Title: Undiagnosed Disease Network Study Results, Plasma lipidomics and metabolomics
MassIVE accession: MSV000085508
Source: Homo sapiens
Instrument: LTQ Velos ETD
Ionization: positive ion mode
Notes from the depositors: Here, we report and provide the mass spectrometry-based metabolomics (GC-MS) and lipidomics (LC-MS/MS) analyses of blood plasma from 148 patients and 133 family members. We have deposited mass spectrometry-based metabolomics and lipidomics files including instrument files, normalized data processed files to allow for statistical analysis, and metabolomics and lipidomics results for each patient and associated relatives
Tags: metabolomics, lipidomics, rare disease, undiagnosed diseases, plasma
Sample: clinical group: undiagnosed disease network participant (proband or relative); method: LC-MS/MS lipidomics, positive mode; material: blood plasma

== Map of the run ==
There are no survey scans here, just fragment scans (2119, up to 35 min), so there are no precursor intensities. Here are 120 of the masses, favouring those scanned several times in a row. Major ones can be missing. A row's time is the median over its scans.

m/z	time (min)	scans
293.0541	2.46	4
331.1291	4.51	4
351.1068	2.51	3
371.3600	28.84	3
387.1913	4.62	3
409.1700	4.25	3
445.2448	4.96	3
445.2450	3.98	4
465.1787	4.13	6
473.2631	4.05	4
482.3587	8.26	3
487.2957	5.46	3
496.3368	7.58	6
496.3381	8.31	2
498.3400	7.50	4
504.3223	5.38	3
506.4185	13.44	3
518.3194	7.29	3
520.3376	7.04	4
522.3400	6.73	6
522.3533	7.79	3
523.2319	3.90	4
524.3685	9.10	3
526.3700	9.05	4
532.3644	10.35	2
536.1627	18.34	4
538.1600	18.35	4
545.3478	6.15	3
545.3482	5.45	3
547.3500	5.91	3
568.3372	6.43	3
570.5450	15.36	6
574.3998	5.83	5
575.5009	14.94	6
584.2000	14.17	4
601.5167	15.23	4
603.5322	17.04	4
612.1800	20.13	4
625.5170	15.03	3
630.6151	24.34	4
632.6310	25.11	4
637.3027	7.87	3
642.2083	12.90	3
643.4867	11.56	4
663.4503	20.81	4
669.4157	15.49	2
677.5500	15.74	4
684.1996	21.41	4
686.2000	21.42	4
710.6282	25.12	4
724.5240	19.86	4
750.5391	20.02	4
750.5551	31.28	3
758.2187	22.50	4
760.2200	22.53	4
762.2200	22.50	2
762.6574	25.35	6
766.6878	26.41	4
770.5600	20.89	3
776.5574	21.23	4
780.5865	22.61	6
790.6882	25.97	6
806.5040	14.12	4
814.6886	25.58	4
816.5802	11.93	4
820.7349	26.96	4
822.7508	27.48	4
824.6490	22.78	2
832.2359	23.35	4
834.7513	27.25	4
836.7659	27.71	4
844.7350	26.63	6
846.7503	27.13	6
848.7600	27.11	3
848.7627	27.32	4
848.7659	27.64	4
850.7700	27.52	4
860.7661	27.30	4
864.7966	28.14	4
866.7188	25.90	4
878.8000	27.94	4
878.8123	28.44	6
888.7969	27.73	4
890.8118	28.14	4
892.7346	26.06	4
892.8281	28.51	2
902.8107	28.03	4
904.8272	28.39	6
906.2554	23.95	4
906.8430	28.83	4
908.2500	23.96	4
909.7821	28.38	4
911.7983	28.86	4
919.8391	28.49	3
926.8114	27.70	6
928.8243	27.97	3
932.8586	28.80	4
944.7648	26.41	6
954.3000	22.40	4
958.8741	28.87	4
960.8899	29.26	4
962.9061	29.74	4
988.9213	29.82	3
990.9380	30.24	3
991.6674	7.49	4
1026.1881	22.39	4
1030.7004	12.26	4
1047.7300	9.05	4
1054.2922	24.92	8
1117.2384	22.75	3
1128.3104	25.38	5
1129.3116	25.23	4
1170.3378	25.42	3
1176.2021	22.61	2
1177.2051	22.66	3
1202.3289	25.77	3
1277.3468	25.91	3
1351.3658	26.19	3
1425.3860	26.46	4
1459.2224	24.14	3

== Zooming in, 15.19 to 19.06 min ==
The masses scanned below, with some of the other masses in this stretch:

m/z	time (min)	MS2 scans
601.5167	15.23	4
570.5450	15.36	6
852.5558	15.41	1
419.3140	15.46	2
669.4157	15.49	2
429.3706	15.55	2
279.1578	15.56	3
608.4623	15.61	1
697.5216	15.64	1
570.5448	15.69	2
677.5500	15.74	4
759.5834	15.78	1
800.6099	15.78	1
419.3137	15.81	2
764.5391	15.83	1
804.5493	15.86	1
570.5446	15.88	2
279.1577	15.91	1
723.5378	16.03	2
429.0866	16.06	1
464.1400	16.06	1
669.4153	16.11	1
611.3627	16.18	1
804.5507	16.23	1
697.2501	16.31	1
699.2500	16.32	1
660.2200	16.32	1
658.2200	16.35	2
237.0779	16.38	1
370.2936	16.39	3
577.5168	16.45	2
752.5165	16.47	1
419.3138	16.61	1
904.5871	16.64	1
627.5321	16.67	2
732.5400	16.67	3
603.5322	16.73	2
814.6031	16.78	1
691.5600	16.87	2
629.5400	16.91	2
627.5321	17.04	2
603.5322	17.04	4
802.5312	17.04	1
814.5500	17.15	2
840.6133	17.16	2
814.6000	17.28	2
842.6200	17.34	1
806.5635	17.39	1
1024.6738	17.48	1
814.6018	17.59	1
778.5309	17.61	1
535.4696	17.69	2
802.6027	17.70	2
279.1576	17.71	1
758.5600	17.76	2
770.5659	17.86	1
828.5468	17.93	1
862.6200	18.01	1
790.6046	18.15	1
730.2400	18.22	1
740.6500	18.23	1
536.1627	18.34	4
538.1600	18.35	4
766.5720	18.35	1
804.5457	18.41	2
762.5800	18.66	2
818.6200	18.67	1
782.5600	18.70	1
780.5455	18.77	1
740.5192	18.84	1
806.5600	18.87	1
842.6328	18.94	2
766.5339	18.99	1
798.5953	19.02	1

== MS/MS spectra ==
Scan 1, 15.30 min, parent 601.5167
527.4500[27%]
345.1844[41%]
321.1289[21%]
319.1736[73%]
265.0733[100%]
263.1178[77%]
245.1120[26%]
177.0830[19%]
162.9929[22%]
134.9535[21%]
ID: Best ion formula, uncertain: C39H69O4+. A better scan would help confirm this. Some main peaks are unassigned, so the spectrum may be mixed.

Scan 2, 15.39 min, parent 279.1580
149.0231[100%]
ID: C16H23O4+; most likely C16H22O4 as [M+H]+. No structure assigned. Estimated probability 0.77. Class: Benzene and substituted derivatives.
Assigned peaks: 149.0231 C8H5O3+
Ranked candidates for C16H22O4 [M+H]+: Dibutyl phthalate, CCCCOC(=O)c1ccccc1C(=O)OCCCC, p=0.27; Diisobutyl phthalate, CC(C)COC(=O)c1ccccc1C(=O)OCC(C)C, p=0.07; Octyl hydrogen phthalate, CCCCCCCCOC(=O)c1ccccc1C(=O)O, p=0.06; not listed, p=0.60

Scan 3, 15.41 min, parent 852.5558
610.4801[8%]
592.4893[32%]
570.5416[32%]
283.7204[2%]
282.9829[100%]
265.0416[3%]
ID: Best ion formula, uncertain: C43H83NO13P+. This ion alone may not settle the call. Estimated probability 0.73.
Assigned peaks: 610.4801 C32H69NO7P+; 570.5416 C35H72NO4+; 282.9829 C7H8O10P+

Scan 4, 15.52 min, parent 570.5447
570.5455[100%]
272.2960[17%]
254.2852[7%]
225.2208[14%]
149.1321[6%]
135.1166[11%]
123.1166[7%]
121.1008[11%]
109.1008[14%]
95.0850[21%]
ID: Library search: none. No confident formula. Fragments with one fitting formula: 149.1321 C11H17+, 135.1166 C10H15+, 123.1166 C9H15+, 121.1008 C9H13+, 109.1008 C8H13+, 95.0850 C7H11+.

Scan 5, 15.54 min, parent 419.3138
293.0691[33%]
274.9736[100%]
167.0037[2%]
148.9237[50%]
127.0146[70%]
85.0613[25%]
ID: Best ion formula, uncertain: C26H43O4+. A better scan would help confirm this. Some main peaks are unassigned, so the spectrum may be mixed.

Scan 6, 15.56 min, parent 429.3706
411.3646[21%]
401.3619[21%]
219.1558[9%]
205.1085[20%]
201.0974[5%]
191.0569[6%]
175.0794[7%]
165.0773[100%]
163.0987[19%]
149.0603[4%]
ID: Composition C29H49O2+; not identified further. A better scan would help confirm this. Some main peaks are unassigned, so the spectrum may be mixed.

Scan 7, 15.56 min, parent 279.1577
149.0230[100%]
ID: C16H23O4+; most likely C16H22O4 as [M+H]+. No structure assigned. A better scan would help confirm this. Estimated probability 0.80.
Assigned peaks: 149.0230 C8H5O3+
Ranked candidates for C16H22O4 [M+H]+: Diisobutyl phthalate, CC(C)COC(=O)c1ccccc1C(=O)OCC(C)C, p=0.27; Dibutyl phthalate, CCCCOC(=O)c1ccccc1C(=O)OCCCC, p=0.06; Octyl hydrogen phthalate, CCCCCCCCOC(=O)c1ccccc1C(=O)O, p=0.05; not listed, p=0.62

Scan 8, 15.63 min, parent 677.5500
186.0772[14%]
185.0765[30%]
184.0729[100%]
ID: Likely inorganic or metal-containing ion. A better scan would help confirm this. Estimated probability 0.76.

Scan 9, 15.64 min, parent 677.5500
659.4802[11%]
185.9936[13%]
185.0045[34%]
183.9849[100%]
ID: Likely inorganic or metal-containing ion. A better scan would help confirm this. Estimated probability 0.77.

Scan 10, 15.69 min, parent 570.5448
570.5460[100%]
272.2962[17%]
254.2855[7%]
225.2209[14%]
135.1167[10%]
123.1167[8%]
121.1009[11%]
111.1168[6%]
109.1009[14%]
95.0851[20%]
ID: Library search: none. No confident formula. Fragments with one fitting formula: 135.1167 C10H15+, 123.1167 C9H15+, 121.1009 C9H13+, 111.1168 C8H15+, 109.1009 C8H13+, 95.0851 C7H11+.

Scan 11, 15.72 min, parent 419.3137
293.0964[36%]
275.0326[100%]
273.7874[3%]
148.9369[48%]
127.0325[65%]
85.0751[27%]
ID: Composition C26H43O4+; not identified further. A better scan would help confirm this. Some main peaks are unassigned, so the spectrum may be mixed.

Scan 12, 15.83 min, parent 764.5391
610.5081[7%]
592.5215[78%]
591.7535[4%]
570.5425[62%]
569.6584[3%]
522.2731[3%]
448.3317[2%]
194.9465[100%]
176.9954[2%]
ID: Best ion formula, uncertain: C40H79NO10P+. A better scan would help confirm this. Estimated probability 0.70.
Assigned peaks: 570.5425 C35H72NO4+

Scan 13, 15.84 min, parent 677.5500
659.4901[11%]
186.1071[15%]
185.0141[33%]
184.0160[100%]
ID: Likely inorganic or metal-containing ion. A better scan would help confirm this. Estimated probability 0.64.

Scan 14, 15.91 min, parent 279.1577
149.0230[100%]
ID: C16H23O4+; most likely C16H22O4 as [M+H]+. No structure assigned. Estimated probability 0.79.
Assigned peaks: 149.0230 C8H5O3+
Ranked candidates for C16H22O4 [M+H]+: Dibutyl phthalate, CCCCOC(=O)c1ccccc1C(=O)OCCCC, p=0.27; Octyl hydrogen phthalate, CCCCCCCCOC(=O)c1ccccc1C(=O)O, p=0.07; Diisobutyl phthalate, CC(C)COC(=O)c1ccccc1C(=O)OCC(C)C, p=0.07; not listed, p=0.59

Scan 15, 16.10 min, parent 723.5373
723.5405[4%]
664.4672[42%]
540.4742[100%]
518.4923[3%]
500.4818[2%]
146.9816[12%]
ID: A weak lead: SM 34:2;O2, C39H77N2O6P, [M+Na]+. Estimated probability 0.55.
Assigned peaks: 723.5405 precursor; 664.4672 C36H68NNaO6P+; 146.9816 C2H5NaO4P+

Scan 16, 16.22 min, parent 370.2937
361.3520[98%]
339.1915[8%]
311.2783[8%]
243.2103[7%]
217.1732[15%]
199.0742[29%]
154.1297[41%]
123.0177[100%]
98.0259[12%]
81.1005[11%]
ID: Best ion formula, uncertain: C21H40NO4+. A better scan would help confirm this. Some main peaks are unassigned, so the spectrum may be mixed.

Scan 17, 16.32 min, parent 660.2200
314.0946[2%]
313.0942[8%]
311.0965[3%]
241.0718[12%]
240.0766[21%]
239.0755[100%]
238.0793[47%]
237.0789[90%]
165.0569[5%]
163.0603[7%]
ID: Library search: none. Formula candidates: C30H39NNaO14+ 0.12.

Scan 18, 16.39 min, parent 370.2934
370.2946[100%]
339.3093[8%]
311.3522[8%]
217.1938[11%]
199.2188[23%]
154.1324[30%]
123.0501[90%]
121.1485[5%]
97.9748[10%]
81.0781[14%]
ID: Composition C21H40NO4+; not identified further. A better scan would help confirm this. Some main peaks are unassigned, so the spectrum may be mixed.

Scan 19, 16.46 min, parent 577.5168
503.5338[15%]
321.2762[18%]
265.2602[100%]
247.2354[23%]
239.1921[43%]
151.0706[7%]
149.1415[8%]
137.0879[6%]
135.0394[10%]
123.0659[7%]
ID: Composition C37H69O4+; not identified further. A better scan would help confirm this.

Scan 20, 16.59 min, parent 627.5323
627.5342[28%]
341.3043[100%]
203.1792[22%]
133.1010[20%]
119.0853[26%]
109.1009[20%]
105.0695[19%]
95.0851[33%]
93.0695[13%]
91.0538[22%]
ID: Best ion formula, uncertain: C41H71O4+.
Assigned peaks: 627.5342 precursor; 341.3043 C21H41O3+; 203.1792 C15H23+; 133.1010 C10H13+; 119.0853 C9H11+; 109.1009 C8H13+; 105.0695 C8H9+; 95.0851 C7H11+; 93.0695 C7H9+; 91.0538 C7H7+

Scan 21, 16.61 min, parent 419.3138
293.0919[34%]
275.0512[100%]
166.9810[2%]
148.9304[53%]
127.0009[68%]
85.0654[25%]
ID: Best ion formula, uncertain: C26H43O4+. A better scan would help confirm this. Some main peaks are unassigned, so the spectrum may be mixed.

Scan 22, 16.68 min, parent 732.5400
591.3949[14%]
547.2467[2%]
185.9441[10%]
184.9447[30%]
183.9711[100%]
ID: Best ion formula, uncertain: C40H77NO8P+. The selected precursor is its M+2 isotope peak.

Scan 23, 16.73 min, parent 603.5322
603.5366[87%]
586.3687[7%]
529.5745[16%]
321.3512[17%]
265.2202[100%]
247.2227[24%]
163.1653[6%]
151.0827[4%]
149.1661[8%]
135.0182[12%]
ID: Composition C39H71O4+; not identified further. A better scan would help confirm this. Some main peaks are unassigned, so the spectrum may be mixed.

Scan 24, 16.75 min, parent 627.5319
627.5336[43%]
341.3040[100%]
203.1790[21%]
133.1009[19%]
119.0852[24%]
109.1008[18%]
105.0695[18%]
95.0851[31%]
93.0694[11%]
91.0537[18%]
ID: Best ion formula, uncertain: C41H71O4+.
Assigned peaks: 627.5336 precursor; 341.3040 C21H41O3+; 203.1790 C15H23+; 133.1009 C10H13+; 119.0852 C9H11+; 109.1008 C8H13+; 105.0695 C8H9+; 95.0851 C7H11+; 93.0694 C7H9+; 91.0537 C7H7+

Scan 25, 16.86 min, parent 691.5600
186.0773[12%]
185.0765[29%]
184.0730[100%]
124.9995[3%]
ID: Likely inorganic or metal-containing ion. A better scan would help confirm this. Estimated probability 0.78.

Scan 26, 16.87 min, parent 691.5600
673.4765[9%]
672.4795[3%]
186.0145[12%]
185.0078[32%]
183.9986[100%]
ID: Likely inorganic or metal-containing ion. A better scan would help confirm this. Estimated probability 0.78.

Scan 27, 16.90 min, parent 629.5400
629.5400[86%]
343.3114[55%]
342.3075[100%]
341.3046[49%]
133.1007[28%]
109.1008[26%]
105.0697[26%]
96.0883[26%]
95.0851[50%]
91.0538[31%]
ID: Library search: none. No confident formula. Fragments with one fitting formula: 133.1007 C10H13+, 109.1008 C8H13+, 105.0697 C8H9+, 95.0851 C7H11+, 91.0538 C7H7+. Often a marker: 91.0538 (benzyl or tropylium); isomers are possible.

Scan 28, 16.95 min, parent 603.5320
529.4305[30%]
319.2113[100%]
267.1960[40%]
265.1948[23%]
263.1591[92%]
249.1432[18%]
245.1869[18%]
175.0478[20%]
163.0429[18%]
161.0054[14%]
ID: Composition C39H71O4+; not identified further. A better scan would help confirm this.

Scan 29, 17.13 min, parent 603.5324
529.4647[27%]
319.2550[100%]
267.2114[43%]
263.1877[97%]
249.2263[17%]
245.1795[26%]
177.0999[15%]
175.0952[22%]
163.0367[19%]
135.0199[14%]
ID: Best ion formula, uncertain: C39H71O4+.

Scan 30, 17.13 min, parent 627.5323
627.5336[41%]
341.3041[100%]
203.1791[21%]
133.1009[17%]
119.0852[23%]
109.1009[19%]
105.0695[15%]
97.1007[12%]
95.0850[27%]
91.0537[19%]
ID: Best ion formula, uncertain: C41H71O4+.
Assigned peaks: 627.5336 precursor; 341.3041 C21H41O3+; 203.1791 C15H23+; 133.1009 C10H13+; 119.0852 C9H11+; 109.1009 C8H13+; 105.0695 C8H9+; 97.1007 C7H13+; 95.0850 C7H11+; 91.0537 C7H7+

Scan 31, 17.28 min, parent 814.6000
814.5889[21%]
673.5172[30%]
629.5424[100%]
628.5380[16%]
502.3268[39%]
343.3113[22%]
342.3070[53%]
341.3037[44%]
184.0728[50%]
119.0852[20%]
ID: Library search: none. No confident formula. Fragments with one fitting formula: 119.0852 C9H11+.

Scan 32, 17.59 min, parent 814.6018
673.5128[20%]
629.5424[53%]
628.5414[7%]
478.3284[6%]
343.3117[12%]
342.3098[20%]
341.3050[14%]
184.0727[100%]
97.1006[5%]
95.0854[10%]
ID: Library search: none. No confident formula. Fragments with one fitting formula: 97.1006 C7H13+, 95.0854 C7H11+.

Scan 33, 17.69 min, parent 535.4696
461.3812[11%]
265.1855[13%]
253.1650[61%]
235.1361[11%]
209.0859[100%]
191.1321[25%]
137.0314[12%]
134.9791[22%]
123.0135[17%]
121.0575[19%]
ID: Composition C34H63O4+; not identified further. A better scan would help confirm this. Some main peaks are unassigned, so the spectrum may be mixed.

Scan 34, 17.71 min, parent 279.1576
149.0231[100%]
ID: C16H23O4+; most likely C16H22O4 as [M+H]+. No structure assigned. Estimated probability 0.77. Class: Benzene and substituted derivatives.
Assigned peaks: 149.0231 C8H5O3+
Ranked candidates for C16H22O4 [M+H]+: Dibutyl phthalate, CCCCOC(=O)c1ccccc1C(=O)OCCCC, p=0.27; Diisobutyl phthalate, CC(C)COC(=O)c1ccccc1C(=O)OCC(C)C, p=0.07; Octyl hydrogen phthalate, CCCCCCCCOC(=O)c1ccccc1C(=O)O, p=0.05; not listed, p=0.61

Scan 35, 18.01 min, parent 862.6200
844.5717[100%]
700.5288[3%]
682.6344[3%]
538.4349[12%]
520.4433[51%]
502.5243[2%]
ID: Composition C46H88NO13+; not identified further. A better scan would help confirm this. Some main peaks are unassigned, so the spectrum may be mixed.

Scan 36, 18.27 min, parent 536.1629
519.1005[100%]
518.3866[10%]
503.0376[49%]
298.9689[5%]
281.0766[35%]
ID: Likely siloxane background ion. A better scan would help confirm this. Estimated probability 0.93.

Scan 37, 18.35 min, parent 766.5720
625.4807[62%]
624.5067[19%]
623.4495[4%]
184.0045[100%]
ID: Best ion formula, uncertain: C44H81NO7P+. A better scan would help confirm this.

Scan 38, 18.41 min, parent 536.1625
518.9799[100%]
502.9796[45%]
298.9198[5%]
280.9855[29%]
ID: Likely siloxane background ion. A better scan would help confirm this. Estimated probability 0.93.

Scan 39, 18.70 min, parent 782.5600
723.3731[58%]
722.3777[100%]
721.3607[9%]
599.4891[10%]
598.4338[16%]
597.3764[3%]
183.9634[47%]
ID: Best ion formula, uncertain: C42H82NNaO8P+. A better scan would help confirm this. Some main peaks are unassigned, so the spectrum may be mixed.

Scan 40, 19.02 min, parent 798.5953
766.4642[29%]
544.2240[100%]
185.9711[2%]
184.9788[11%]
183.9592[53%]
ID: Best ion formula, uncertain: C45H85NO8P+. A better scan would help confirm this. Some main peaks are unassigned, so the spectrum may be mixed.

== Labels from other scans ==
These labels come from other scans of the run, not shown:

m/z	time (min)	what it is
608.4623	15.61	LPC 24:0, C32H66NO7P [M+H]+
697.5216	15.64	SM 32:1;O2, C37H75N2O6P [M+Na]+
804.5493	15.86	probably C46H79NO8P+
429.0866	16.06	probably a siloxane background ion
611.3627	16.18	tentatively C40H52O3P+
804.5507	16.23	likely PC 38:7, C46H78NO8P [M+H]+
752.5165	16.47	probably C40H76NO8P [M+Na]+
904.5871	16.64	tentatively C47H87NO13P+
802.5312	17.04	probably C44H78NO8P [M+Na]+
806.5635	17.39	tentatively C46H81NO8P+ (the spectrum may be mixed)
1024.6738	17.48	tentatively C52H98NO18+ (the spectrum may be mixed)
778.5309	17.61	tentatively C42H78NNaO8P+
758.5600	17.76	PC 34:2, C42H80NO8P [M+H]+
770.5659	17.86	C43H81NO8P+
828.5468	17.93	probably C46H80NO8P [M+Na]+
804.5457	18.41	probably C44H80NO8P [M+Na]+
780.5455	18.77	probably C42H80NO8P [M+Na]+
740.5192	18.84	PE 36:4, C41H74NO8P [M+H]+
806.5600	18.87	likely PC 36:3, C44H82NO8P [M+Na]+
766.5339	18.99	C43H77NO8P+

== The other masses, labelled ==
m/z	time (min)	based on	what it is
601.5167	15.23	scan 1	tentatively C39H69O4+ (the spectrum may be mixed)
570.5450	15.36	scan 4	unlabelled
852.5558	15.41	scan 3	tentatively C43H83NO13P+
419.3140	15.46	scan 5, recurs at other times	tentatively C26H43O4+ (the spectrum may be mixed) (perhaps background, or a peak's tail)
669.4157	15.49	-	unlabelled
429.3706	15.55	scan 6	probably C29H49O2+ (the spectrum may be mixed)
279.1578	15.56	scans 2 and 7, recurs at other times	probably C16H22O4 [M+H]+ (perhaps background, or a peak's tail)
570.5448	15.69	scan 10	unlabelled
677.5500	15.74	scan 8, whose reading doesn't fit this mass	unlabelled
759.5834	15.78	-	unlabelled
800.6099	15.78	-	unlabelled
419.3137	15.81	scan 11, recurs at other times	probably C26H43O4+ (the spectrum may be mixed) (perhaps background, or a peak's tail)
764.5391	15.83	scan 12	tentatively C40H79NO10P+
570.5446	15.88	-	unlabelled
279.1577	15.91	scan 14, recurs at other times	probably C16H22O4 [M+H]+ (perhaps background, or a peak's tail)
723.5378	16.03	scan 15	tentatively SM 34:2;O2, C39H77N2O6P [M+Na]+
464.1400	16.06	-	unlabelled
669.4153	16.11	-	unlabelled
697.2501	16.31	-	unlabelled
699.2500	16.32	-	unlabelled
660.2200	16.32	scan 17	unlabelled
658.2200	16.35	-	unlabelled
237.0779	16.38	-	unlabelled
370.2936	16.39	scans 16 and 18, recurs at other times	tentatively C21H40NO4+ (the spectrum may be mixed) (perhaps background, or a peak's tail)
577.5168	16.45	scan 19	probably C37H69O4+
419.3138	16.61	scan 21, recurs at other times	tentatively C26H43O4+ (the spectrum may be mixed) (perhaps background, or a peak's tail)
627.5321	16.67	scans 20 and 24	tentatively C41H71O4+
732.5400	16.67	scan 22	perhaps an isotope peak of C40H77NO8P+
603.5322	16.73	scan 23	probably C39H71O4+ (the spectrum may be mixed)
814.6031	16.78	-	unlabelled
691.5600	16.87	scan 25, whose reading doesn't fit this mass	unlabelled
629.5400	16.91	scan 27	unlabelled
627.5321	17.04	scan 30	tentatively C41H71O4+
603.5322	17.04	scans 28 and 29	probably C39H71O4+
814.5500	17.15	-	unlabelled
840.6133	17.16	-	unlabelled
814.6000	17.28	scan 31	unlabelled
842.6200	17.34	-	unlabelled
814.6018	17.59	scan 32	unlabelled
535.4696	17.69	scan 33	probably C34H63O4+ (the spectrum may be mixed)
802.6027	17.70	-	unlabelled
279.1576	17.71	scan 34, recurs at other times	probably C16H22O4 [M+H]+ (perhaps background, or a peak's tail)
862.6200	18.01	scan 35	probably C46H88NO13+ (the spectrum may be mixed)
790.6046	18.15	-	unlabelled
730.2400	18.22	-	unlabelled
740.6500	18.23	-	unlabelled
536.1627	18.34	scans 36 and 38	probably a siloxane background ion
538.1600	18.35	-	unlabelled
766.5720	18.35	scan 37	tentatively C44H81NO7P+
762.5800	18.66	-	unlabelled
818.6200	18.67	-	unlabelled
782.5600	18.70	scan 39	tentatively C42H82NNaO8P+ (the spectrum may be mixed)
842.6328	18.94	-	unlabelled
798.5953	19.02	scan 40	tentatively C45H85NO8P+ (the spectrum may be mixed)